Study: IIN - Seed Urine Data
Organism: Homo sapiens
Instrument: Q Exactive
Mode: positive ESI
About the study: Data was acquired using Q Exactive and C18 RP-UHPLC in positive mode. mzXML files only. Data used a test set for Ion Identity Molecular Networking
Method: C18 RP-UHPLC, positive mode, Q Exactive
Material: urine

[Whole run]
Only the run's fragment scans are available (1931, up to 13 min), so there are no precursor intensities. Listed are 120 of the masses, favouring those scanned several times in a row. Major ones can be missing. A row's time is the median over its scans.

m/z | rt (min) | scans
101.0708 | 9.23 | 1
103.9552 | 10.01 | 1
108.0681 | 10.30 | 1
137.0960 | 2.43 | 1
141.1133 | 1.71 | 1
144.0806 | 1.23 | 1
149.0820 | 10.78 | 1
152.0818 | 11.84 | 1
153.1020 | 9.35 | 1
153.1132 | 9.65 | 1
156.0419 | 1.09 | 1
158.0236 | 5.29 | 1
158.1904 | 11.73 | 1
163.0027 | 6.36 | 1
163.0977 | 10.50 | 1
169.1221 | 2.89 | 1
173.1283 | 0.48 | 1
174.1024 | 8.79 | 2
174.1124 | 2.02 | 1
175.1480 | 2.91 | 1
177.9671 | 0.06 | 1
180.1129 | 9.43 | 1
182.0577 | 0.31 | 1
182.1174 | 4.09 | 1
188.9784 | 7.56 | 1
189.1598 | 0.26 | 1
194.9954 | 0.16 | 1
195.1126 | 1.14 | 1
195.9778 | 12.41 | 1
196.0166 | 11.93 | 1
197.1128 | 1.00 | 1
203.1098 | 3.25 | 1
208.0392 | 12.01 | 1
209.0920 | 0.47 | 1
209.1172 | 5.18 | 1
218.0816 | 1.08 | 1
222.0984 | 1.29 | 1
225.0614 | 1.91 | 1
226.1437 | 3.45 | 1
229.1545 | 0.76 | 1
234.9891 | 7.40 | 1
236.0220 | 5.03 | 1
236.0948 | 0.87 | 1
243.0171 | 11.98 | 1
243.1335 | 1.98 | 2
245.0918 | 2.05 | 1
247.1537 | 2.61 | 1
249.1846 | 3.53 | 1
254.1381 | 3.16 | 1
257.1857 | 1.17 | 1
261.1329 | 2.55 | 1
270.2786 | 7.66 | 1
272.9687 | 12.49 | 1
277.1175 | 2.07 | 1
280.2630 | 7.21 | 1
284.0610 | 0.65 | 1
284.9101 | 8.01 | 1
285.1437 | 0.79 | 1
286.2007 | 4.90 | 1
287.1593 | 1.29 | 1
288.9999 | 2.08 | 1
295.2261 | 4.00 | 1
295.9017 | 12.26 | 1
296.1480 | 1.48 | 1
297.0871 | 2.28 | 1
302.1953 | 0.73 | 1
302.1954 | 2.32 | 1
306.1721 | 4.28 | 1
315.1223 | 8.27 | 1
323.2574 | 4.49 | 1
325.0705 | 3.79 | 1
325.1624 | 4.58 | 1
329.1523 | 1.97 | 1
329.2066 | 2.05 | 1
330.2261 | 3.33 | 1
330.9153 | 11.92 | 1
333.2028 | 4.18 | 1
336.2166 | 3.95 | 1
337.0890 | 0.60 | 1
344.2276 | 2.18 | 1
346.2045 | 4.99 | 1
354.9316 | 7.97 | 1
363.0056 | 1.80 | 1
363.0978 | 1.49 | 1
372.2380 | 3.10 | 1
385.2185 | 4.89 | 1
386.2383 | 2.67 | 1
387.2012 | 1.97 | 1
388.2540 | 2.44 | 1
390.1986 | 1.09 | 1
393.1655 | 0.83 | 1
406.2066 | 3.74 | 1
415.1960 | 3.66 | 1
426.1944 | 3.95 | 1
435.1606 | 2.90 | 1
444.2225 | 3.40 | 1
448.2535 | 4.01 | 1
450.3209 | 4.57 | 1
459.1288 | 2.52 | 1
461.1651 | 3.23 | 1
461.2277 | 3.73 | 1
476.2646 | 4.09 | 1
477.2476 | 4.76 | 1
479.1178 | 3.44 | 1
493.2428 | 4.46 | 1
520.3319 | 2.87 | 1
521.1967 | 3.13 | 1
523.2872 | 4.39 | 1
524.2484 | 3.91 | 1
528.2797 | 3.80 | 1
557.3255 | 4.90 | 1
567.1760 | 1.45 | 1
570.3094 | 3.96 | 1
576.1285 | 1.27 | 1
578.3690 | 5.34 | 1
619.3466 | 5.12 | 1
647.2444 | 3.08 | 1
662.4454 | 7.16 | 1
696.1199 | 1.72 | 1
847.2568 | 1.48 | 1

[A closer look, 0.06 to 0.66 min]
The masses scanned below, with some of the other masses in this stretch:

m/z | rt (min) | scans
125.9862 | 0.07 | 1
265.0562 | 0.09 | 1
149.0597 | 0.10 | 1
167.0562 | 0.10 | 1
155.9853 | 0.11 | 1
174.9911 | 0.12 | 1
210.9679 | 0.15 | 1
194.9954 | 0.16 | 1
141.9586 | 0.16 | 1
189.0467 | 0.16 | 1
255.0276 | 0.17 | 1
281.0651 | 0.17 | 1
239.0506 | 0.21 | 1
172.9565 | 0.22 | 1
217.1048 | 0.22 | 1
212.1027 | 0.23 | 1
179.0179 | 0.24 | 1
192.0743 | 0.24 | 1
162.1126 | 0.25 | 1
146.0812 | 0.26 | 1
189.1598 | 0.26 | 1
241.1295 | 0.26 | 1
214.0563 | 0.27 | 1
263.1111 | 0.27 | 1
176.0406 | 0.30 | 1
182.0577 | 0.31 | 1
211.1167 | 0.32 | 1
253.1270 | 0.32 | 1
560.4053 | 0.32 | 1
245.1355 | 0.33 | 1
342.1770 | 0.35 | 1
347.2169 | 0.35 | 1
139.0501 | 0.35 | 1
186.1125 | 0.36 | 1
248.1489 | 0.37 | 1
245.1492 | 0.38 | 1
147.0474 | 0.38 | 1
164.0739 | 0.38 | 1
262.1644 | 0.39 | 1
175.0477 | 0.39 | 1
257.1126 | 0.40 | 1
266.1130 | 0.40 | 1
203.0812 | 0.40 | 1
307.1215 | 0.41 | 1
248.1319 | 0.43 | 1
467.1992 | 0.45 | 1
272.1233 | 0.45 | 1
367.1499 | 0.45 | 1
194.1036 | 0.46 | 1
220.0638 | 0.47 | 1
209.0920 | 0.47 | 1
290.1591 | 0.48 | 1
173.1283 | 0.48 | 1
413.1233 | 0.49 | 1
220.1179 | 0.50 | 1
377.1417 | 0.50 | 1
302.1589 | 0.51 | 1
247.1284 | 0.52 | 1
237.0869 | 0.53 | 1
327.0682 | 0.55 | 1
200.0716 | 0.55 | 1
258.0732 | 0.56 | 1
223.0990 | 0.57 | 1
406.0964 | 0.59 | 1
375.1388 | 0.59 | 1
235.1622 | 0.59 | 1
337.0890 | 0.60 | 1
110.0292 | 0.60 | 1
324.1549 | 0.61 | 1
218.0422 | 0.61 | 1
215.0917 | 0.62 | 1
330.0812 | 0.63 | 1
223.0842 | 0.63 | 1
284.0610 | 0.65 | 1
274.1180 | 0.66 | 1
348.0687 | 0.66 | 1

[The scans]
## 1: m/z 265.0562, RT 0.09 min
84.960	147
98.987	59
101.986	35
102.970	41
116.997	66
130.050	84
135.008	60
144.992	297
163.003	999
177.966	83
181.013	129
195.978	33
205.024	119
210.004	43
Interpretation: Tentative formulas, best first: C10H9N4O5+, score 0.09. By mass alone: 130.050 C5H8NO3+.

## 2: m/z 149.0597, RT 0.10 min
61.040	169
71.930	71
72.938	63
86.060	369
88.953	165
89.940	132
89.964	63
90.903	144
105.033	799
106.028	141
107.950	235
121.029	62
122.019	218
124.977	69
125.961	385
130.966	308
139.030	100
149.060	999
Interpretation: Peaks explained: 121.029 C7H5O2+, 105.033 C7H5O+. C9H9O2+; most likely C9H8O2 as [M+H]+. No structure assigned.

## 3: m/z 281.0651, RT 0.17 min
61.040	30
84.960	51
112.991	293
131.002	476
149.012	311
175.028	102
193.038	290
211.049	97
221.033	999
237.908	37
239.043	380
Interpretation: Likely metal adduct ion. (p = 0.64)

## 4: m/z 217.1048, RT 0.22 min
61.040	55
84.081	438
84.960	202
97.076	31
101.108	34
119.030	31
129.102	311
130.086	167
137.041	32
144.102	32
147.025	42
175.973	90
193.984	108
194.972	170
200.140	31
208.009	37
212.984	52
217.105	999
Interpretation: By mass alone: 144.102 C7H14NO2+, 101.108 C5H13N2+, 97.076 C5H9N2+, 84.081 C5H10N+. Often a marker: 84.081 (lysine or pipecolate immonium); isomers are possible.

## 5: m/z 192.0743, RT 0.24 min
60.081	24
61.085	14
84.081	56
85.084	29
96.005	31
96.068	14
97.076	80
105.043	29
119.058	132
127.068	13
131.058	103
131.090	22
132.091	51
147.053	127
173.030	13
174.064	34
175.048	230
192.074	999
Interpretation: Losses: H3N (ammonia) to 175.048, H2O (water) to 174.064. [M+Na]+ of C7H11N3O2. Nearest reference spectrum 3-methylhistidine, Cn1cncc1CC(N)C(=O)O; the fit is partial, so an isomer is as likely. Compound class: Organic acids and derivatives / Carboxylic acids and derivatives.

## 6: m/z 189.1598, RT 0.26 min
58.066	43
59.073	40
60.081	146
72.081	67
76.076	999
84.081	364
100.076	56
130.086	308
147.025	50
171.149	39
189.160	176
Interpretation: Ion formula C9H21N2O2+; adduct and structure open. (p = 1.00)

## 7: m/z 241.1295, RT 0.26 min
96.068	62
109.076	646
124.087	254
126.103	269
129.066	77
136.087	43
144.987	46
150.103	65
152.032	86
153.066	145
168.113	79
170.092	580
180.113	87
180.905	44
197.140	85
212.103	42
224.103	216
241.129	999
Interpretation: Peaks explained: 224.103 C10H14N3O3+, 170.092 C7H12N3O2+, 153.066 C7H9N2O2+, 126.103 C6H12N3+, 124.087 C6H10N3+, 109.076 C6H9N2+. [M+H]+ of Anserine (C10H16N4O3); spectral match. C(=O)(CCN)NC(Cc1cncn1C)C(=O)O. Belongs to Organic acids and derivatives / Peptidomimetics.

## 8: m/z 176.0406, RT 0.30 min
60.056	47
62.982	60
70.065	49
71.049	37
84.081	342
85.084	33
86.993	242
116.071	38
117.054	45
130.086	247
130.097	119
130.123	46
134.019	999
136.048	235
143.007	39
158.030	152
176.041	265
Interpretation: Losses from the precursor: H2O to 158.030.

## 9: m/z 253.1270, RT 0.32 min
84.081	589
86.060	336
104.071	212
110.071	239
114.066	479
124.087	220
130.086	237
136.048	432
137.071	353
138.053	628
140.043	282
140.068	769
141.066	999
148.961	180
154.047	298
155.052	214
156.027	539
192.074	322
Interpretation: Best ion formula, uncertain: C9H18N4NaO3+. Another ion of the same compound would help confirm this. (p = 0.75)

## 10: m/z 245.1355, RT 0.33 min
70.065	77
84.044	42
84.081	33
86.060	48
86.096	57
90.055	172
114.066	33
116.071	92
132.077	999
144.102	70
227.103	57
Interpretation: Best ion formula, uncertain: C10H22NaO5+. Another ion of the same compound would help confirm this. Some main peaks are unassigned, so the spectrum may be mixed.

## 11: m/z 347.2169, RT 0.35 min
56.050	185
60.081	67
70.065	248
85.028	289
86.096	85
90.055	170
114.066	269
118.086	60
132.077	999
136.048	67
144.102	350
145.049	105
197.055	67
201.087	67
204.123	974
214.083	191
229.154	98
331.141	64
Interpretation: By mass alone: 144.102 C7H14NO2+, 114.066 C4H8N3O+, 85.028 C4H5O2+, 70.065 C4H8N+, 56.050 C3H6N+. Often a marker: 85.028 (the acylcarnitine marker), 70.065 (proline immonium); isomers are possible.

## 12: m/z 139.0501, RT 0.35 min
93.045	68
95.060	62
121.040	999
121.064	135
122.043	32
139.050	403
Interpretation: Assigned product ions: 121.040 C6H5N2O+, 95.060 C5H7N2+, 93.045 C5H5N2+. [M+H]+ of C6H6N2O2, probably Urocanic acid, O=C(O)C=Cc1cnc[nH]1. (p = 0.77). Class: Azoles.
Ranked candidates for C6H6N2O2 [M+H]+: Urocanic acid, O=C(O)C=Cc1cnc[nH]1 77%; 2-(1H-pyrimidin-6-ylidene)acetic acid, O=C(O)C=C1C=CN=CN1 5%; other 18%

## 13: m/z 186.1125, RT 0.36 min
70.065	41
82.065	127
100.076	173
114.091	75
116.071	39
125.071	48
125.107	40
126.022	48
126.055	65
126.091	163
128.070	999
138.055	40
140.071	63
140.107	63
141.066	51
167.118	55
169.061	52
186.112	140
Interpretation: Fragments: 128.070 C6H10NO2+, 126.091 C7H12NO+, 100.076 C5H10NO+, 82.065 C5H8N+. Ion formula C9H16NO3+; adduct and structure open. (p = 1.00) Class: Carboxylic acids and derivatives.

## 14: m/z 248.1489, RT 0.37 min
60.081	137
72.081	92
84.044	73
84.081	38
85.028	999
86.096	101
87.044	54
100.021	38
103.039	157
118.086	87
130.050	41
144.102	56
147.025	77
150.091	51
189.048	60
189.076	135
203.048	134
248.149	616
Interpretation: Assigned product ions: 189.076 C8H13O5+, 103.039 C4H7O3+, 86.096 C5H12N+, 85.028 C4H5O2+, 72.081 C4H10N+, 60.081 C3H10N+. Level 3: CAR 4:0;O | C11H21NO5 | [M+H]+.

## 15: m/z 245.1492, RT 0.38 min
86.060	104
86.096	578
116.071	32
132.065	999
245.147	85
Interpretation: Assigned product ions: 132.065 C5H10NO3+, 86.096 C5H12N+, 86.060 C4H8NO+. Ion formula C11H21N2O4+; adduct and structure open. (p = 1.00) Class: Carboxylic acids and derivatives.

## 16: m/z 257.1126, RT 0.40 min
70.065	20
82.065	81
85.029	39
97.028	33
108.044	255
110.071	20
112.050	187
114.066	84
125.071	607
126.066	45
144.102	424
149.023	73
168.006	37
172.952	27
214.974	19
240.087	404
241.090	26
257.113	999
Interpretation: Fragments: 240.087 C11H14NO5+, 144.102 C7H14NO2+, 125.071 C6H9N2O+. C11H17N2O5+; most likely C11H16N2O5 as [M+H]+. No structure assigned. (p = 0.80).
Ranked candidates for C11H16N2O5 [M+H]+: 1-(beta-Ribofuranosyl)-1,4-dihydronicotinamide, NC(=O)C1=CN(C2OC(CO)C(O)C2O)C=CC1 45%; other 55%

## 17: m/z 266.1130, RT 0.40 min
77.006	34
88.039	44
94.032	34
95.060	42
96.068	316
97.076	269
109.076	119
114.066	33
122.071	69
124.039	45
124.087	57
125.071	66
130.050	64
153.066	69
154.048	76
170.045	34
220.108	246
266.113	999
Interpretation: Assigned ions: 220.108 C11H14N3O2+, 122.071 C6H8N3+, 109.076 C6H9N2+, 97.076 C5H9N2+. C12H16N3O4+; most likely C12H15N3O4 as [M+H]+. No structure assigned. (p = 0.88) Class: Carboxylic acids and derivatives.

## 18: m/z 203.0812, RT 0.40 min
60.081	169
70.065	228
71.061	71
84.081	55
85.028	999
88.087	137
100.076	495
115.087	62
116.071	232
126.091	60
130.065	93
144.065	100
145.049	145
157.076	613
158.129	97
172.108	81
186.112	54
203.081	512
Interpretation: Assigned ions: 157.076 C10H9N2+, 85.028 C4H5O2+. Ion formula C11H11N2O2+; adduct and structure open. (p = 0.99)

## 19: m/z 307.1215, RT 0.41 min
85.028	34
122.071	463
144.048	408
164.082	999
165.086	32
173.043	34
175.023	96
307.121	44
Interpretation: Fragment formulas: 164.082 C8H10N3O+, 144.048 C6H10NOS+, 122.071 C6H8N3+. C14H19N4O2S+; most likely C14H19N4O2S as [M]+. No structure assigned. (p = 0.98). Class: Diazines.
Ranked candidates for C14H19N4O2S [M]+: CC(=O)Nc1nc(C)ncc1C[n+]1csc(CCO)c1C (in silico) 20%; CC(=O)OCCc1sc[n+](Cc2cnc(C)nc2N)c1C 9%; CC(=O)Nc1ccc(C[n+]2csc(CCO)c2C)c(N)n1 3%; other 68%

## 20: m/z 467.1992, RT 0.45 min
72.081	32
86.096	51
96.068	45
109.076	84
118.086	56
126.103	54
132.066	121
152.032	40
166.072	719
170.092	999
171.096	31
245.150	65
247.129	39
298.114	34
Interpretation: By mass alone: 170.092 C7H12N3O2+, 166.072 C6H8N5O+, 132.066 C5H10NO3+, 118.086 C5H12NO2+, 109.076 C6H9N2+.

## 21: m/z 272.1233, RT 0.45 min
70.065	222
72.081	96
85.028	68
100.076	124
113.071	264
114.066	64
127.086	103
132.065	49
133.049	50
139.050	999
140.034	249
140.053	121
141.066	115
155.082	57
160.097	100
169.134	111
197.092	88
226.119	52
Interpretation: Ion formula C11H18N3O5+; adduct and structure open. (p = 0.93)

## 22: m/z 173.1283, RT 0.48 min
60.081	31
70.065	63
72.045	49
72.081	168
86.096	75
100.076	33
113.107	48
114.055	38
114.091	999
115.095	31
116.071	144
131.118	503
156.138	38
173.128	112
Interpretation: The precursor loses C2H2O (ketene) to 131.118. N-(4-acetamidobutyl)acetamide, C8H16N2O2, [M+H]+, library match (level 2). SMILES CC(=O)NCCCCNC(C)=O. Compound class: Organic acids and derivatives > Carboxylic acids and derivatives.

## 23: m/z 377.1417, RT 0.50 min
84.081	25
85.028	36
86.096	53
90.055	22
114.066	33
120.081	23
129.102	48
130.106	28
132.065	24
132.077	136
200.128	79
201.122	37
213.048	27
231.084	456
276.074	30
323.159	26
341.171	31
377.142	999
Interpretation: Losses from the precursor: C6H10O4 to 231.084. By mass alone: 129.102 C6H13N2O+, 114.066 C4H8N3O+, 86.096 C5H12N+, 85.028 C4H5O2+, 84.081 C5H10N+.

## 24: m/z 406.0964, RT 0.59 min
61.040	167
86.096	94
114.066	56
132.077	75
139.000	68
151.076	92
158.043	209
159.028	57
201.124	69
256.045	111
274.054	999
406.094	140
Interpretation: Peaks explained: 158.043 C5H5N5Na+, 151.076 C9H11O2+, 86.096 C5H12N+. [M+Na]+ of C14H17N5O8, probably S-N6-succinyladenosine, O=C(O)CC(Nc1ncnc2c1ncn2C1OC(CO)C(O)C1O)C(=O)O. (p = 0.83). Class: Purine nucleosides.
Ranked candidates for C14H17N5O8 [M+Na]+: S-N6-succinyladenosine, O=C(O)CC(Nc1ncnc2c1ncn2C1OC(CO)C(O)C1O)C(=O)O 83%; other 17%

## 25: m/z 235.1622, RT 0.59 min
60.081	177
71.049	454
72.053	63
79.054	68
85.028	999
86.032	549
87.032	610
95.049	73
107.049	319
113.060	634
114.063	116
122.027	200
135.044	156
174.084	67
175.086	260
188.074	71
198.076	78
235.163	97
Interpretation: Unknown.

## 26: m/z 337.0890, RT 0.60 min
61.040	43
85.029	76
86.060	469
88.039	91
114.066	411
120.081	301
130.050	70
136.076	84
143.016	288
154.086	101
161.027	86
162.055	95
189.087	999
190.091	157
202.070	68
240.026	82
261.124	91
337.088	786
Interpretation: By mass alone: 154.086 C8H12NO2+, 120.081 C8H10N+, 114.066 C4H8N3O+, 88.039 C3H6NO2+, 86.060 C4H8NO+. Often a marker: 120.081 (phenylalanine immonium); isomers are possible.

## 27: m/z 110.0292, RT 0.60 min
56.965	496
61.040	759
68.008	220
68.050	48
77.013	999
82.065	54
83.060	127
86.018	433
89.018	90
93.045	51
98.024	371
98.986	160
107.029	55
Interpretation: Unknown.

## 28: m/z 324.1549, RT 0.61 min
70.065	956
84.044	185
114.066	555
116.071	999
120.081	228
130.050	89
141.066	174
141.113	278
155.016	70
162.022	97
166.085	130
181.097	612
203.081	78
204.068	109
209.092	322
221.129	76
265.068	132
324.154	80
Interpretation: Peaks explained: 181.097 C9H13N2O2+, 116.071 C5H10NO2+, 70.065 C4H8N+. C15H22N3O5+; most likely C15H21N3O5 as [M+H]+. No structure assigned. (p = 0.90).
Ranked candidates: O=C1CCC(C(=O)N2CCCC2C(=O)N2CCCC2C(=O)O)N1 as [M+H]+ (in silico) 23%; Glu-Pro-Pro, NC(CCC(=O)O)C(=O)N1CCCC1C(=O)N1CCCC1C(=O)O as [M+H-H2O]+ 5%; other 72%

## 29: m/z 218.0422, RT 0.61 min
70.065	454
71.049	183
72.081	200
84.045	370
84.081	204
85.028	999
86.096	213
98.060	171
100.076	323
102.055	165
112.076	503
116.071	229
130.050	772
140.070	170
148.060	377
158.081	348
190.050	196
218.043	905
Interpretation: Best ion formula, uncertain: C9H9NNaO4+. Another ion of the same compound would help confirm this.

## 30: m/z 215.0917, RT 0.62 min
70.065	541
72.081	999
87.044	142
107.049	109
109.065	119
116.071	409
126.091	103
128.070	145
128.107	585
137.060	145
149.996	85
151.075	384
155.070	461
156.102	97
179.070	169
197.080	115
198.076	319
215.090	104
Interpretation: Losses from the precursor: H2O to 197.080, 2 H2O to 179.070, C2H4O2 to 155.070, CH2O2 + H2O to 151.075. By mass alone: 155.070 C8H11O3+, 109.065 C7H9O+, 87.044 C4H7O2+, 72.081 C4H10N+, 70.065 C4H8N+. Often a marker: 70.065 (proline immonium); isomers are possible.

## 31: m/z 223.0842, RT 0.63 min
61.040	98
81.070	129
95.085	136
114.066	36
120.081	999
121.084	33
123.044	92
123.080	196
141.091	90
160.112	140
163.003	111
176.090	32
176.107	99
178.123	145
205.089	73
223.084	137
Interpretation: By mass alone: 141.091 C8H13O2+, 120.081 C8H10N+, 81.070 C6H9+. Often a marker: 120.081 (phenylalanine immonium); isomers are possible.

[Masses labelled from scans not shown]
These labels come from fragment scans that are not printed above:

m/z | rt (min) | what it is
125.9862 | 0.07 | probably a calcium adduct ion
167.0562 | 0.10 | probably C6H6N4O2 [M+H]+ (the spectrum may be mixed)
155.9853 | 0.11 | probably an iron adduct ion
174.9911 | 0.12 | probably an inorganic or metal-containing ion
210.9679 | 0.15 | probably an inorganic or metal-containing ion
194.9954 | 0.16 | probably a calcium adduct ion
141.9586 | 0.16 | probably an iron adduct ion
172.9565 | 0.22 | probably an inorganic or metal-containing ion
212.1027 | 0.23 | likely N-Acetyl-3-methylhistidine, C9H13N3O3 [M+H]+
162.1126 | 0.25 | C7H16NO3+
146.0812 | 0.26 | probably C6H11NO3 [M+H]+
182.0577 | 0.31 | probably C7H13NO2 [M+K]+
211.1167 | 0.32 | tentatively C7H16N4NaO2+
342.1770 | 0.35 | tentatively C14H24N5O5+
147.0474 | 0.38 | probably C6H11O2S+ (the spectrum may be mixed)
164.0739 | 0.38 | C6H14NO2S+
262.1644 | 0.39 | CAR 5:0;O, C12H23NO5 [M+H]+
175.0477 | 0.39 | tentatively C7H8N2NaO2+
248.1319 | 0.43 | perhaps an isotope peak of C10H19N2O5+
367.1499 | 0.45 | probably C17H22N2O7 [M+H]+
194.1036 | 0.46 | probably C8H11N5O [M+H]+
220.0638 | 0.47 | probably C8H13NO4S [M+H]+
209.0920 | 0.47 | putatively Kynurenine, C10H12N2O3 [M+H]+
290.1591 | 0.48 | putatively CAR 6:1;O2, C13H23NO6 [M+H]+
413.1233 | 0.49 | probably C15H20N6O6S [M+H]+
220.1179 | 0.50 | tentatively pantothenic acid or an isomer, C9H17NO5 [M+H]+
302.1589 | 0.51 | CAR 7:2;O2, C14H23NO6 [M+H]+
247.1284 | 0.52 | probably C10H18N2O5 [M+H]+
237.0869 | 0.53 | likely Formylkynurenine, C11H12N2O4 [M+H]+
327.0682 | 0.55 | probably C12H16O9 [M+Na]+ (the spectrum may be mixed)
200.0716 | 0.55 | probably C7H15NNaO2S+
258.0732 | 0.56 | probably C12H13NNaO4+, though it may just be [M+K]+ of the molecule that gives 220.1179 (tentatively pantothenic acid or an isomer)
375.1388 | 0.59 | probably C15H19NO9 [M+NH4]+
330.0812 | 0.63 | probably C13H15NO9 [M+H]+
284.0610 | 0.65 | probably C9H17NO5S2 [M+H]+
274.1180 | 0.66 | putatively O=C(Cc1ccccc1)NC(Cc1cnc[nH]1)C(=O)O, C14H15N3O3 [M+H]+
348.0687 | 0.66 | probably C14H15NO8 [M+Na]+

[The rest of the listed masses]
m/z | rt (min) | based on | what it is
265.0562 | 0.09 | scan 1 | not assigned
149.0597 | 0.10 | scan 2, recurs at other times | probably C9H8O2 [M+H]+ (perhaps background, or a peak's tail)
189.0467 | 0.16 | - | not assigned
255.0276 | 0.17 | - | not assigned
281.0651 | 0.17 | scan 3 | probably a metal adduct ion
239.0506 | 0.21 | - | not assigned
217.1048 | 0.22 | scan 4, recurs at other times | not assigned (perhaps background, or a peak's tail)
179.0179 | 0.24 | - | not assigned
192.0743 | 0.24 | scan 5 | tentatively 3-methylhistidine or an isomer, C7H11N3O2 [M+Na]+
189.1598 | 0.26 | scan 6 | C9H21N2O2+
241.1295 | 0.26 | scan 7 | putatively Anserine, C10H16N4O3 [M+H]+
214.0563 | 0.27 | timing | probably [M+2Na-H]+ of the molecule that gives 192.0743 (tentatively 3-methylhistidine or an isomer)
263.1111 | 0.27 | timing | probably [M+Na]+ of the molecule that gives 241.1295 (putatively Anserine)
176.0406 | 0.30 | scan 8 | not assigned
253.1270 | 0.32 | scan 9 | tentatively C9H18N4NaO3+
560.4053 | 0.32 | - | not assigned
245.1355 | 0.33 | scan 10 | tentatively C10H22NaO5+ (the spectrum may be mixed)
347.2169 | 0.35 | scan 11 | not assigned
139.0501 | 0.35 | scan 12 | likely Urocanic acid, C6H6N2O2 [M+H]+
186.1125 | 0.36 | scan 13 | C9H16NO3+
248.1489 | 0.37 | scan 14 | CAR 4:0;O, C11H21NO5 [M+H]+
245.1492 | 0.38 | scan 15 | C11H21N2O4+
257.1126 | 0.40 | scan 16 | probably C11H16N2O5 [M+H]+
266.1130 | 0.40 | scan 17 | probably C12H15N3O4 [M+H]+
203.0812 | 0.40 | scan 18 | C11H11N2O2+
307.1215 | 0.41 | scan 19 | probably C14H19N4O2S [M]+
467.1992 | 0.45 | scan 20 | not assigned
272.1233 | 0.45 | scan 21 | C11H18N3O5+
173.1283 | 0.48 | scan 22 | putatively N-(4-acetamidobutyl)acetamide, C8H16N2O2 [M+H]+
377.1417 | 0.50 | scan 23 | not assigned
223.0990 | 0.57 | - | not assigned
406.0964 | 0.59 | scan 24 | likely S-N6-succinyladenosine, C14H17N5O8 [M+Na]+
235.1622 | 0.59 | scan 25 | not assigned
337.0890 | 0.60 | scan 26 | not assigned
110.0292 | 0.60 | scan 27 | not assigned
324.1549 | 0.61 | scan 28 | probably C15H21N3O5 [M+H]+
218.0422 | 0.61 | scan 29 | tentatively C9H9NNaO4+
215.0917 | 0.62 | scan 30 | not assigned
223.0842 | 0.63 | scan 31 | not assigned

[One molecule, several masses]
- At 0.24 min, 2 masses probably come from one molecule, tentatively 3-methylhistidine or an isomer (C7H11N3O2): 192.0743 [M+Na]+ and 214.0563 [M+2Na-H]+.
- At 0.26 min, 2 masses probably come from one molecule, putatively Anserine (C10H16N4O3): 241.1295 [M+H]+ and 263.1111 [M+Na]+.